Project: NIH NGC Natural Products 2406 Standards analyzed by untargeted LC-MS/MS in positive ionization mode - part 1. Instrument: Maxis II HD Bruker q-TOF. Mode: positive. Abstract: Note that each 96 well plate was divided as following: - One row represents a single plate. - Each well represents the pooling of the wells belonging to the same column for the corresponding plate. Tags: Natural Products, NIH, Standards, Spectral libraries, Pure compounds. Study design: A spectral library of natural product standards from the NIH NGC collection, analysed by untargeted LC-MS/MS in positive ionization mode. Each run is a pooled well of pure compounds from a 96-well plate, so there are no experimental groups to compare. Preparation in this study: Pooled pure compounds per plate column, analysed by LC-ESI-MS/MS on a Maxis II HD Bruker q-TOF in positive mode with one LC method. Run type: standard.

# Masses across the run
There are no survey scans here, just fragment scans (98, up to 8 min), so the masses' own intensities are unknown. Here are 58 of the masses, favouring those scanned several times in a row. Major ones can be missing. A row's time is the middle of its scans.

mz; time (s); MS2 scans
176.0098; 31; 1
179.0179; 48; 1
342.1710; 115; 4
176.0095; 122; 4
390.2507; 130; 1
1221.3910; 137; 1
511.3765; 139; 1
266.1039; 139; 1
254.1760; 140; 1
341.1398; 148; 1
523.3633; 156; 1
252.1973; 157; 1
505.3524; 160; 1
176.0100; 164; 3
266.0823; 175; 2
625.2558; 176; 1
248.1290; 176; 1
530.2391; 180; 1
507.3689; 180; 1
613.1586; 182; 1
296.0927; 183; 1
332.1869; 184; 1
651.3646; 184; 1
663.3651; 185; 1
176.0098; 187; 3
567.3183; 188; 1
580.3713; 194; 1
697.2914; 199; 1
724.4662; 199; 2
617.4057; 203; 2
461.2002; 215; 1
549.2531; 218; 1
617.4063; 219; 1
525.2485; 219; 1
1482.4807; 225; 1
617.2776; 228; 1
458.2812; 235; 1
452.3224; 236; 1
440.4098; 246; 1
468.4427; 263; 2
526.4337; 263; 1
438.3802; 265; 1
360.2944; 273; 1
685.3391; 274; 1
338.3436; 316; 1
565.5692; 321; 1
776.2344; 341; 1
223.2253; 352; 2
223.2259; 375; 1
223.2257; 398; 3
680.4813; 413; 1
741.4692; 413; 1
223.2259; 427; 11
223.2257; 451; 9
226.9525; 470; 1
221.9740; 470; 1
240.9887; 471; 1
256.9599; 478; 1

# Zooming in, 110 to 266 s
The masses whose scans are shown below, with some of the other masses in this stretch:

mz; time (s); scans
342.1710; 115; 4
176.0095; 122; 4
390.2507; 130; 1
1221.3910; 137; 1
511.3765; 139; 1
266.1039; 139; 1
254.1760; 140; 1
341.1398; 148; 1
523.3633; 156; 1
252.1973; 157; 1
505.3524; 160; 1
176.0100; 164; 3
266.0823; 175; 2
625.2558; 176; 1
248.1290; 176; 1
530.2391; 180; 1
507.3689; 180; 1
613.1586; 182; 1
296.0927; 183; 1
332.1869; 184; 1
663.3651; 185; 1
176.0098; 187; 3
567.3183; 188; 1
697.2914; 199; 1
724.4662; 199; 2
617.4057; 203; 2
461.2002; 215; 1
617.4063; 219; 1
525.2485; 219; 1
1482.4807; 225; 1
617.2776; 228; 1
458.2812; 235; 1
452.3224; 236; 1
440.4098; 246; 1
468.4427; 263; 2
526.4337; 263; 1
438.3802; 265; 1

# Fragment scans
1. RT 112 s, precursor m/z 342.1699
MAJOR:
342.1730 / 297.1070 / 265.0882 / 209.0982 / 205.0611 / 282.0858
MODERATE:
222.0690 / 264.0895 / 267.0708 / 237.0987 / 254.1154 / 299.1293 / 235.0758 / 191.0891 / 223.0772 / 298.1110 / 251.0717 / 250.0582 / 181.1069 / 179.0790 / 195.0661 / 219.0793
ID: Composition C20H24NO4+; not identified further.

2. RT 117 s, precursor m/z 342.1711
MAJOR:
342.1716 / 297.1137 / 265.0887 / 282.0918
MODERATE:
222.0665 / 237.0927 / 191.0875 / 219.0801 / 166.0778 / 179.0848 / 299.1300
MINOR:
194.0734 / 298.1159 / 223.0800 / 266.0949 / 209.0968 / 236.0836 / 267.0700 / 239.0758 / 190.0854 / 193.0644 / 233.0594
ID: Composition C20H24NO4+; not identified further. Likely class: Aporphines.
Peaks:
m/z 179.0848 C14H11+
m/z 190.0854 C11H12NO2+
m/z 191.0875 C15H11+
m/z 193.0644 C14H9O+
m/z 209.0968 C15H13O+
m/z 237.0927 C16H13O2+
m/z 265.0887 C17H13O3+
m/z 297.1137 C18H17O4+
m/z 299.1300 C18H19O4+
m/z 342.1716 C20H24NO4+ (precursor)

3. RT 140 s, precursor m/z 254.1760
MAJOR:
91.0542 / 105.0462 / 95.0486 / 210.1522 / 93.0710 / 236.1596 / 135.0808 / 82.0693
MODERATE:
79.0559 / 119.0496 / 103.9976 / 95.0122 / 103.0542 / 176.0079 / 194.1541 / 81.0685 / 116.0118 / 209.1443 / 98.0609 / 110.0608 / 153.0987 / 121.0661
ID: Best ion formula, uncertain: C14H24NO3+.
Peaks:
m/z 79.0559 C6H7+
m/z 81.0685 C6H9+
m/z 91.0542 C7H7+
m/z 93.0710 C7H9+
m/z 95.0122 C5H3O2+
m/z 95.0486 C6H7O+
m/z 98.0609 C5H8NO+
m/z 103.0542 C8H7+
m/z 110.0608 C6H8NO+
m/z 119.0496 C8H7O+
m/z 121.0661 C8H9O+
m/z 135.0808 C9H11O+
m/z 194.1541 C12H20NO+

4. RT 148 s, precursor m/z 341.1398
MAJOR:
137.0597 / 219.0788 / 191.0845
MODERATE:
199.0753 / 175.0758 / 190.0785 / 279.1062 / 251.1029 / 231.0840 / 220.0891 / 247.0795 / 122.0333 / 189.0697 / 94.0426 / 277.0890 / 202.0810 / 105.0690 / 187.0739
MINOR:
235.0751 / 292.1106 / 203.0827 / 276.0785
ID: Best ion formula, uncertain: C20H21O5+.
Structure candidates for C20H22O6 [M+H-H2O]+, most likely first:
14% Deoxypumilin, C=C1C(=O)OC2C3C(C)=CC(=O)C3=C(C)C(OC(=O)C(C)=CC)C(O)C12
86% something else
Peaks:
m/z 105.0690 C8H9+
m/z 137.0597 C8H9O2+
m/z 175.0758 C11H11O2+
m/z 187.0739 C12H11O2+
m/z 189.0697 C15H9+
m/z 191.0845 C15H11+
m/z 199.0753 C13H11O2+
m/z 219.0788 C16H11O+
m/z 235.0751 C16H11O2+
m/z 277.0890 C18H13O3+

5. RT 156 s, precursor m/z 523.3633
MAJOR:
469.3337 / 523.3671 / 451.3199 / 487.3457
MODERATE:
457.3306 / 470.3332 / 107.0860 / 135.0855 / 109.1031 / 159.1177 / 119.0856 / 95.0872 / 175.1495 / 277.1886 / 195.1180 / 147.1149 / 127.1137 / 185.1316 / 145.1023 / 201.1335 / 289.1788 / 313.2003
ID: Best ion formula, uncertain: C30H51O7+.
Peaks:
m/z 95.0872 C7H11+
m/z 107.0860 C8H11+
m/z 109.1031 C8H13+
m/z 119.0856 C9H11+
m/z 127.1137 C8H15O+
m/z 145.1023 C11H13+
m/z 159.1177 C12H15+
m/z 175.1495 C13H19+
m/z 185.1316 C14H17+
m/z 195.1180 C15H15+
m/z 289.1788 C18H25O3+
m/z 313.2003 C17H29O5+
m/z 451.3199 C30H43O3+
m/z 457.3306 C29H45O4+
m/z 469.3337 C30H45O4+
m/z 487.3457 C30H47O5+
m/z 523.3671 C30H51O7+ (precursor)

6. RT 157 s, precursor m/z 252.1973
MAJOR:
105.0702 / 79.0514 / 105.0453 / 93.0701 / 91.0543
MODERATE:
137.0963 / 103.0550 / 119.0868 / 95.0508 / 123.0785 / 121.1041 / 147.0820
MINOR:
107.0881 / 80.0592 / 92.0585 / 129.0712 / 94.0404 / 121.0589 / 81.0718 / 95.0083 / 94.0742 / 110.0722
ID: Best ion formula, uncertain: C15H26NO2+.
Peaks:
m/z 81.0718 C6H9+
m/z 91.0543 C7H7+
m/z 93.0701 C7H9+
m/z 95.0508 C6H7O+
m/z 103.0550 C8H7+
m/z 105.0702 C8H9+
m/z 119.0868 C9H11+
m/z 129.0712 C10H9+
m/z 137.0963 C9H13O+

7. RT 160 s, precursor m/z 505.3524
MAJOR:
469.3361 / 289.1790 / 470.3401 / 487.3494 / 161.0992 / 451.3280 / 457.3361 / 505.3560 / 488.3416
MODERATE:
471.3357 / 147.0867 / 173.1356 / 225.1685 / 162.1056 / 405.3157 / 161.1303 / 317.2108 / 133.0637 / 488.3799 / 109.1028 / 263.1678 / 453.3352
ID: Best ion formula, uncertain: C30H49O6+.

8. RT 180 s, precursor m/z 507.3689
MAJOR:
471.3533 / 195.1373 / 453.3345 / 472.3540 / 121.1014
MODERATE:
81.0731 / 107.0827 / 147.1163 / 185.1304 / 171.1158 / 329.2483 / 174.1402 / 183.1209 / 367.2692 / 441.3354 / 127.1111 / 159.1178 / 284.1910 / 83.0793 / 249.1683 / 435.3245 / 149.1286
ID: Best ion formula, uncertain: C30H51O6+.
Structure candidates for C30H50O6 [M+H]+, most likely first:
14% CC1(C)CC2C3=CCC4C5(C)CCC(O)C(C)(C)C5CCC4(C)C3(C)C(O)C(O)C2(CO)C(O)C1O
86% something else
Peaks:
m/z 121.1014 C9H13+
m/z 127.1111 C8H15O+
m/z 147.1163 C11H15+
m/z 159.1178 C12H15+
m/z 171.1158 C13H15+
m/z 185.1304 C14H17+
m/z 195.1373 C12H19O2+
m/z 249.1683 C12H25O5+
m/z 329.2483 C22H33O2+
m/z 435.3245 C30H43O2+
m/z 441.3354 C29H45O3+
m/z 453.3345 C30H45O3+

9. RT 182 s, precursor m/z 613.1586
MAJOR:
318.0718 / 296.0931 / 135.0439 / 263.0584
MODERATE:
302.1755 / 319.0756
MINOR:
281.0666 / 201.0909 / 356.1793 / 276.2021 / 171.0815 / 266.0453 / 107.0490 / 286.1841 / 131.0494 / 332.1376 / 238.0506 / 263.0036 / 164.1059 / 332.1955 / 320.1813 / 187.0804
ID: [2M+Na]+ of C17H13NO4; a weak lead is Piperolactam D, COc1c(OC)c(O)c2c3c(cc4ccccc42)NC(=O)c13 or something close to it. Likely class: Aristolactams. This ion alone may not settle the call.
Peaks:
m/z 107.0490 C7H7O+
m/z 135.0439 C8H7O2+
m/z 171.0815 C12H11O+
m/z 296.0931 C17H14NO4+
m/z 318.0718 C17H13NNaO4+

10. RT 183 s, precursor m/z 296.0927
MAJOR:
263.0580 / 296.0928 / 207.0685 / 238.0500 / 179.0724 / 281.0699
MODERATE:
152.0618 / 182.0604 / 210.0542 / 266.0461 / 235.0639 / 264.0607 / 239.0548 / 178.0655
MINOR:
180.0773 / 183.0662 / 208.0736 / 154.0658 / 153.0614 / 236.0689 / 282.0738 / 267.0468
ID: Elutes with scan 9, and the two masses fit one molecule, C17H13NO4, as [2M+Na]+ there and [M+H]+ here. [M+H]+ of C17H13NO4; a weak lead is Piperolactam D, COc1c(OC)c(O)c2c3c(cc4ccccc42)NC(=O)c13 or something close to it. Likely class: Aristolactams.
Structure candidates for C17H13NO4 [M+H]+, most likely first:
32% Piperolactam D, COc1c(OC)c(O)c2c3c(cc4ccccc42)NC(=O)c13
11% COc1c(O)c2c3c(cc4ccccc4c3c1OC)NC2=O
5% Goniopedaline, COc1c(O)c(OC)c2c3c(cc4ccccc42)NC(=O)c13
52% something else
Peaks:
m/z 178.0655 C13H8N+
m/z 182.0604 C12H8NO+
m/z 210.0542 C13H8NO2+
m/z 238.0500 C14H8NO3+
m/z 266.0461 C15H8NO4+
m/z 296.0928 C17H14NO4+ (precursor)

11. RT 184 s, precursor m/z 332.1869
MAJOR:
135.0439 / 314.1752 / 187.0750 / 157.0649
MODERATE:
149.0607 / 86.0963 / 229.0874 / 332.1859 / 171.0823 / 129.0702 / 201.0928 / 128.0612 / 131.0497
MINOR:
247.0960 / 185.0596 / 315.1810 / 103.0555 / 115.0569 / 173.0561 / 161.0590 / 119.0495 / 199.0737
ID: Best ion formula, uncertain: C19H26NO4+.
Peaks:
m/z 86.0963 C5H12N+
m/z 103.0555 C8H7+
m/z 119.0495 C8H7O+
m/z 129.0702 C10H9+
m/z 131.0497 C9H7O+
m/z 135.0439 C8H7O2+
m/z 149.0607 C9H9O2+
m/z 157.0649 C11H9O+
m/z 161.0590 C10H9O2+
m/z 171.0823 C12H11O+
m/z 185.0596 C12H9O2+
m/z 187.0750 C12H11O2+
m/z 199.0737 C13H11O2+
m/z 201.0928 C13H13O2+
m/z 229.0874 C14H13O3+
m/z 247.0960 C14H15O4+
m/z 314.1752 C19H24NO3+
m/z 332.1859 C19H26NO4+ (precursor)

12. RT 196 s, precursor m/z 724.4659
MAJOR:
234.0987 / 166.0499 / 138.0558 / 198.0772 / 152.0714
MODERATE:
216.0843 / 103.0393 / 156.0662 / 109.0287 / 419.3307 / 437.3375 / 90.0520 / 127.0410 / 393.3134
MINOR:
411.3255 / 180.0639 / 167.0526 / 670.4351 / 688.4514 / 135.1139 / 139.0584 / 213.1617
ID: [M+H]+ of C39H65NO11; a weak lead is COC(=O)CNC(=O)CC(C)(O)CC(=O)OC1C(O)CC2(C)C3=C(CCC2C1(C)C)C1(C)CCC(C(CO)CCC(O)C(C)(C)O)C1(C)C(O)C3 or something close to it.
Structure candidates for C39H65NO11 [M+H]+, most likely first:
40% COC(=O)CNC(=O)CC(C)(O)CC(=O)OC1C(O)CC2(C)C3=C(CCC2C1(C)C)C1(C)CCC(C(CO)CCC(O)C(C)(C)O)C1(C)C(O)C3
20% Fasciculol F, COC(=O)CNC(=O)CC(C)(O)CC(=O)OC1CC2(C)C3=C(CCC2C(C)(C)C1O)C1(C)CCC(C(CO)CCC(O)C(C)(C)O)C1(C)C(O)C3
5% COC(=O)CNCC(=O)CC(O)CC(=O)OC1C(O)CC2(C)C3=C(CCC2C1(C)C)C1(C)CCC(C(CO)CCC(O)C(C)(C)O)C1(C)C(O)C3
35% something else
Peaks:
m/z 103.0393 C4H7O3+
m/z 109.0287 C6H5O2+
m/z 138.0558 C7H8NO2+
m/z 152.0714 C8H10NO2+
m/z 156.0662 C7H10NO3+
m/z 166.0499 C8H8NO3+
m/z 180.0639 C9H10NO3+
m/z 198.0772 C9H12NO4+
m/z 213.1617 C16H21+
m/z 216.0843 C9H14NO5+
m/z 234.0987 C9H16NO6+
m/z 393.3134 C28H41O+
m/z 411.3255 C28H43O2+
m/z 437.3375 C30H45O2+
m/z 670.4351 C39H60NO8+

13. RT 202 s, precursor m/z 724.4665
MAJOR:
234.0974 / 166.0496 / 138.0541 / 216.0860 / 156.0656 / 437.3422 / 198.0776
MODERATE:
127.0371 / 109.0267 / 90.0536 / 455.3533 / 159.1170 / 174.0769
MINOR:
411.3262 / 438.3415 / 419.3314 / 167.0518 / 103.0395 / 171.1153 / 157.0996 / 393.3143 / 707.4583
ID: [M+H]+ of C39H65NO11; a weak lead is COC(=O)CNC(=O)CC(C)(O)CC(=O)OC1C(O)CC2(C)C3=C(CCC2C1(C)C)C1(C)CCC(C(CO)CCC(O)C(C)(C)O)C1(C)C(O)C3 or something close to it.
Structure candidates for C39H65NO11 [M+H]+, most likely first:
40% COC(=O)CNC(=O)CC(C)(O)CC(=O)OC1C(O)CC2(C)C3=C(CCC2C1(C)C)C1(C)CCC(C(CO)CCC(O)C(C)(C)O)C1(C)C(O)C3
20% Fasciculol F, COC(=O)CNC(=O)CC(C)(O)CC(=O)OC1CC2(C)C3=C(CCC2C(C)(C)C1O)C1(C)CCC(C(CO)CCC(O)C(C)(C)O)C1(C)C(O)C3
5% COC(=O)CNCC(=O)CC(O)CC(=O)OC1C(O)CC2(C)C3=C(CCC2C1(C)C)C1(C)CCC(C(CO)CCC(O)C(C)(C)O)C1(C)C(O)C3
35% something else
Peaks:
m/z 90.0536 C3H8NO2+
m/z 103.0395 C4H7O3+
m/z 109.0267 C6H5O2+
m/z 138.0541 C7H8NO2+
m/z 156.0656 C7H10NO3+
m/z 157.0996 C12H13+
m/z 159.1170 C12H15+
m/z 166.0496 C8H8NO3+
m/z 171.1153 C13H15+
m/z 174.0769 C7H12NO4+
m/z 198.0776 C9H12NO4+
m/z 216.0860 C9H14NO5+
m/z 234.0974 C9H16NO6+
m/z 393.3143 C28H41O+
m/z 411.3262 C28H43O2+
m/z 455.3533 C30H47O3+

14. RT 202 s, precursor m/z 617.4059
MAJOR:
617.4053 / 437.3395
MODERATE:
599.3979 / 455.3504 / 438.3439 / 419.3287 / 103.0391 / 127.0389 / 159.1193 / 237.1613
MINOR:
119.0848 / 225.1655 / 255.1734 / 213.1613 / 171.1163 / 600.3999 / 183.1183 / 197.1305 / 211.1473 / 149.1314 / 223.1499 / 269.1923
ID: Best ion formula, uncertain: C36H57O8+.
Peaks:
m/z 103.0391 C4H7O3+
m/z 119.0848 C9H11+
m/z 127.0389 C6H7O3+
m/z 149.1314 C11H17+
m/z 171.1163 C13H15+
m/z 183.1183 C14H15+
m/z 197.1305 C15H17+
m/z 211.1473 C16H19+
m/z 213.1613 C16H21+
m/z 223.1499 C17H19+
m/z 225.1655 C17H21+
m/z 237.1613 C18H21+
m/z 255.1734 C18H23O+
m/z 269.1923 C19H25O+
m/z 419.3287 C30H43O+
m/z 437.3395 C30H45O2+
m/z 455.3504 C30H47O3+
m/z 599.3979 C36H55O7+
m/z 617.4053 C36H57O8+ (precursor)

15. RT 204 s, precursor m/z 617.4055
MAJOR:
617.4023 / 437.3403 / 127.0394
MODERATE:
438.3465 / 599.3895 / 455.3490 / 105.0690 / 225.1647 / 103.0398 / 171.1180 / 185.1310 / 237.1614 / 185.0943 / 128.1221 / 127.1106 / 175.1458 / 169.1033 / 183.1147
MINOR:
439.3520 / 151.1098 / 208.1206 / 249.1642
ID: Best ion formula, uncertain: C36H57O8+.
Peaks:
m/z 103.0398 C4H7O3+
m/z 105.0690 C8H9+
m/z 127.0394 C6H7O3+
m/z 127.1106 C8H15O+
m/z 171.1180 C13H15+
m/z 183.1147 C14H15+
m/z 185.0943 C13H13O+
m/z 185.1310 C14H17+
m/z 225.1647 C17H21+
m/z 237.1614 C18H21+
m/z 249.1642 C19H21+
m/z 437.3403 C30H45O2+
m/z 455.3490 C30H47O3+
m/z 599.3895 C36H55O7+
m/z 617.4023 C36H57O8+ (precursor)

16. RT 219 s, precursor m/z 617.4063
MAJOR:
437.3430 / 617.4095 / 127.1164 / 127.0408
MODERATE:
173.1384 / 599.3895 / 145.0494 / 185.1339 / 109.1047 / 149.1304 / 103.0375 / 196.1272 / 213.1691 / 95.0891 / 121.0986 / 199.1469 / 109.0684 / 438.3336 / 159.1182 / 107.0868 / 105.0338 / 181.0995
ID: Best ion formula, uncertain: C36H57O8+.
Structure candidates for C36H56O8 [M+H]+, most likely first:
22% CC(C)(O)C=CCC(C(=O)O)C1CCC2(C)C3=C(CCC12C)C1(C)CCC(OC(=O)CC(C)(O)CC(=O)O)C(C)(C)C1CC3
3% Ganosinoside A, CC(C)=CCCC(C(=O)OC1OC(CO)C(O)C(O)C1O)C1CCC2(C)C3=C(CCC12C)C1(C)CCC(=O)C(C)(C)C1CC3
75% something else
Peaks:
m/z 103.0375 C4H7O3+
m/z 105.0338 C7H5O+
m/z 107.0868 C8H11+
m/z 127.0408 C6H7O3+
m/z 145.0494 C6H9O4+
m/z 159.1182 C12H15+
m/z 181.0995 C14H13+
m/z 185.1339 C14H17+
m/z 199.1469 C15H19+
m/z 437.3430 C30H45O2+
m/z 599.3895 C36H55O7+
m/z 617.4095 C36H57O8+ (precursor)

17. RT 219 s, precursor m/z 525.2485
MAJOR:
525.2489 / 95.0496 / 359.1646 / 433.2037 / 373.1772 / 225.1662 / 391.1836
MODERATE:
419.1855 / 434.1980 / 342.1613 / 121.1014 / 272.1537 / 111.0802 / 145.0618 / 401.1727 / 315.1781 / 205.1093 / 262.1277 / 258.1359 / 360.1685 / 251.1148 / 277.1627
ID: Best ion formula, uncertain: C30H37O8+.
Peaks:
m/z 95.0496 C6H7O+
m/z 111.0802 C7H11O+
m/z 121.1014 C9H13+
m/z 205.1093 C9H17O5+
m/z 225.1662 C17H21+
m/z 251.1148 C10H19O7+
m/z 277.1627 C13H25O6+
m/z 359.1646 C24H23O3+
m/z 373.1772 C25H25O3+
m/z 419.1855 C26H27O5+
m/z 433.2037 C27H29O5+
m/z 525.2489 C30H37O8+ (precursor)

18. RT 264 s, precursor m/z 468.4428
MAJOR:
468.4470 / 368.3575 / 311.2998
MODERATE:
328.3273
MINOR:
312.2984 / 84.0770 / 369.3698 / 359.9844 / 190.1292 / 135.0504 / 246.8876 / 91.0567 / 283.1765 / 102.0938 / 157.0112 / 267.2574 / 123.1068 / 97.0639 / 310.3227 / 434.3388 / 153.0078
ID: Best ion formula, uncertain: C29H58NO3+. Much of the strong signal is not assigned to this ion.

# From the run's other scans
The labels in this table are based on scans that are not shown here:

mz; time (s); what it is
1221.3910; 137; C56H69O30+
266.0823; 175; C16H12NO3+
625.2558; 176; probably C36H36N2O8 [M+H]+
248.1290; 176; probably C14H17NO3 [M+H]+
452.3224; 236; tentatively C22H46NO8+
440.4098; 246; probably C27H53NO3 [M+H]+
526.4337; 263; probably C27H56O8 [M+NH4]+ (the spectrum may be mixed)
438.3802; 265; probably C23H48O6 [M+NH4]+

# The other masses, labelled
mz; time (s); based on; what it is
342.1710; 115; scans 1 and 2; probably C20H24NO4+
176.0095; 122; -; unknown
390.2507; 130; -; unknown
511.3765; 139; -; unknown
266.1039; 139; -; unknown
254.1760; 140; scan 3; tentatively C14H24NO3+
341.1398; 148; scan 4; tentatively C20H21O5+
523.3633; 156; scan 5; tentatively C30H51O7+
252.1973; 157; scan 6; tentatively C15H26NO2+
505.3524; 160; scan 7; tentatively C30H49O6+
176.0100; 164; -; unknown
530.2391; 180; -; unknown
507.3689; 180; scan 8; tentatively C30H51O6+
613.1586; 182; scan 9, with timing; probably [2M+Na]+ of the molecule that gives 296.0927 (tentatively Piperolactam D or an isomer)
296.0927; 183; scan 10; tentatively Piperolactam D or an isomer, C17H13NO4 [M+H]+
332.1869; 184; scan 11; tentatively C19H26NO4+
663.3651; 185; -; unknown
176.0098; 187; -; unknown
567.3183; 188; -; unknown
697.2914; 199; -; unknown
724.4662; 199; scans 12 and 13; tentatively COC(=O)CNC(=O)CC(C)(O)CC(=O)OC1C(O)CC2(C)C3=C(CCC2C1(C)C)C1(C)CCC(C(CO)CCC(O)C(C)(C)O)C1(C)C(O)C3 or an isomer, C39H65NO11 [M+H]+
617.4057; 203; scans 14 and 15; tentatively C36H57O8+
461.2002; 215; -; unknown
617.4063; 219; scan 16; tentatively C36H57O8+
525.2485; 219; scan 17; tentatively C30H37O8+
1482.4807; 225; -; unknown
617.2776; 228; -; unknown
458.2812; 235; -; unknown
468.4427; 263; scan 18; tentatively C29H58NO3+ (the spectrum may be mixed)

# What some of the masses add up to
- At 183 s, 2 masses probably come from one molecule, tentatively Piperolactam D or an isomer (C17H13NO4): 296.0927 [M+H]+ and 613.1586 [2M+Na]+.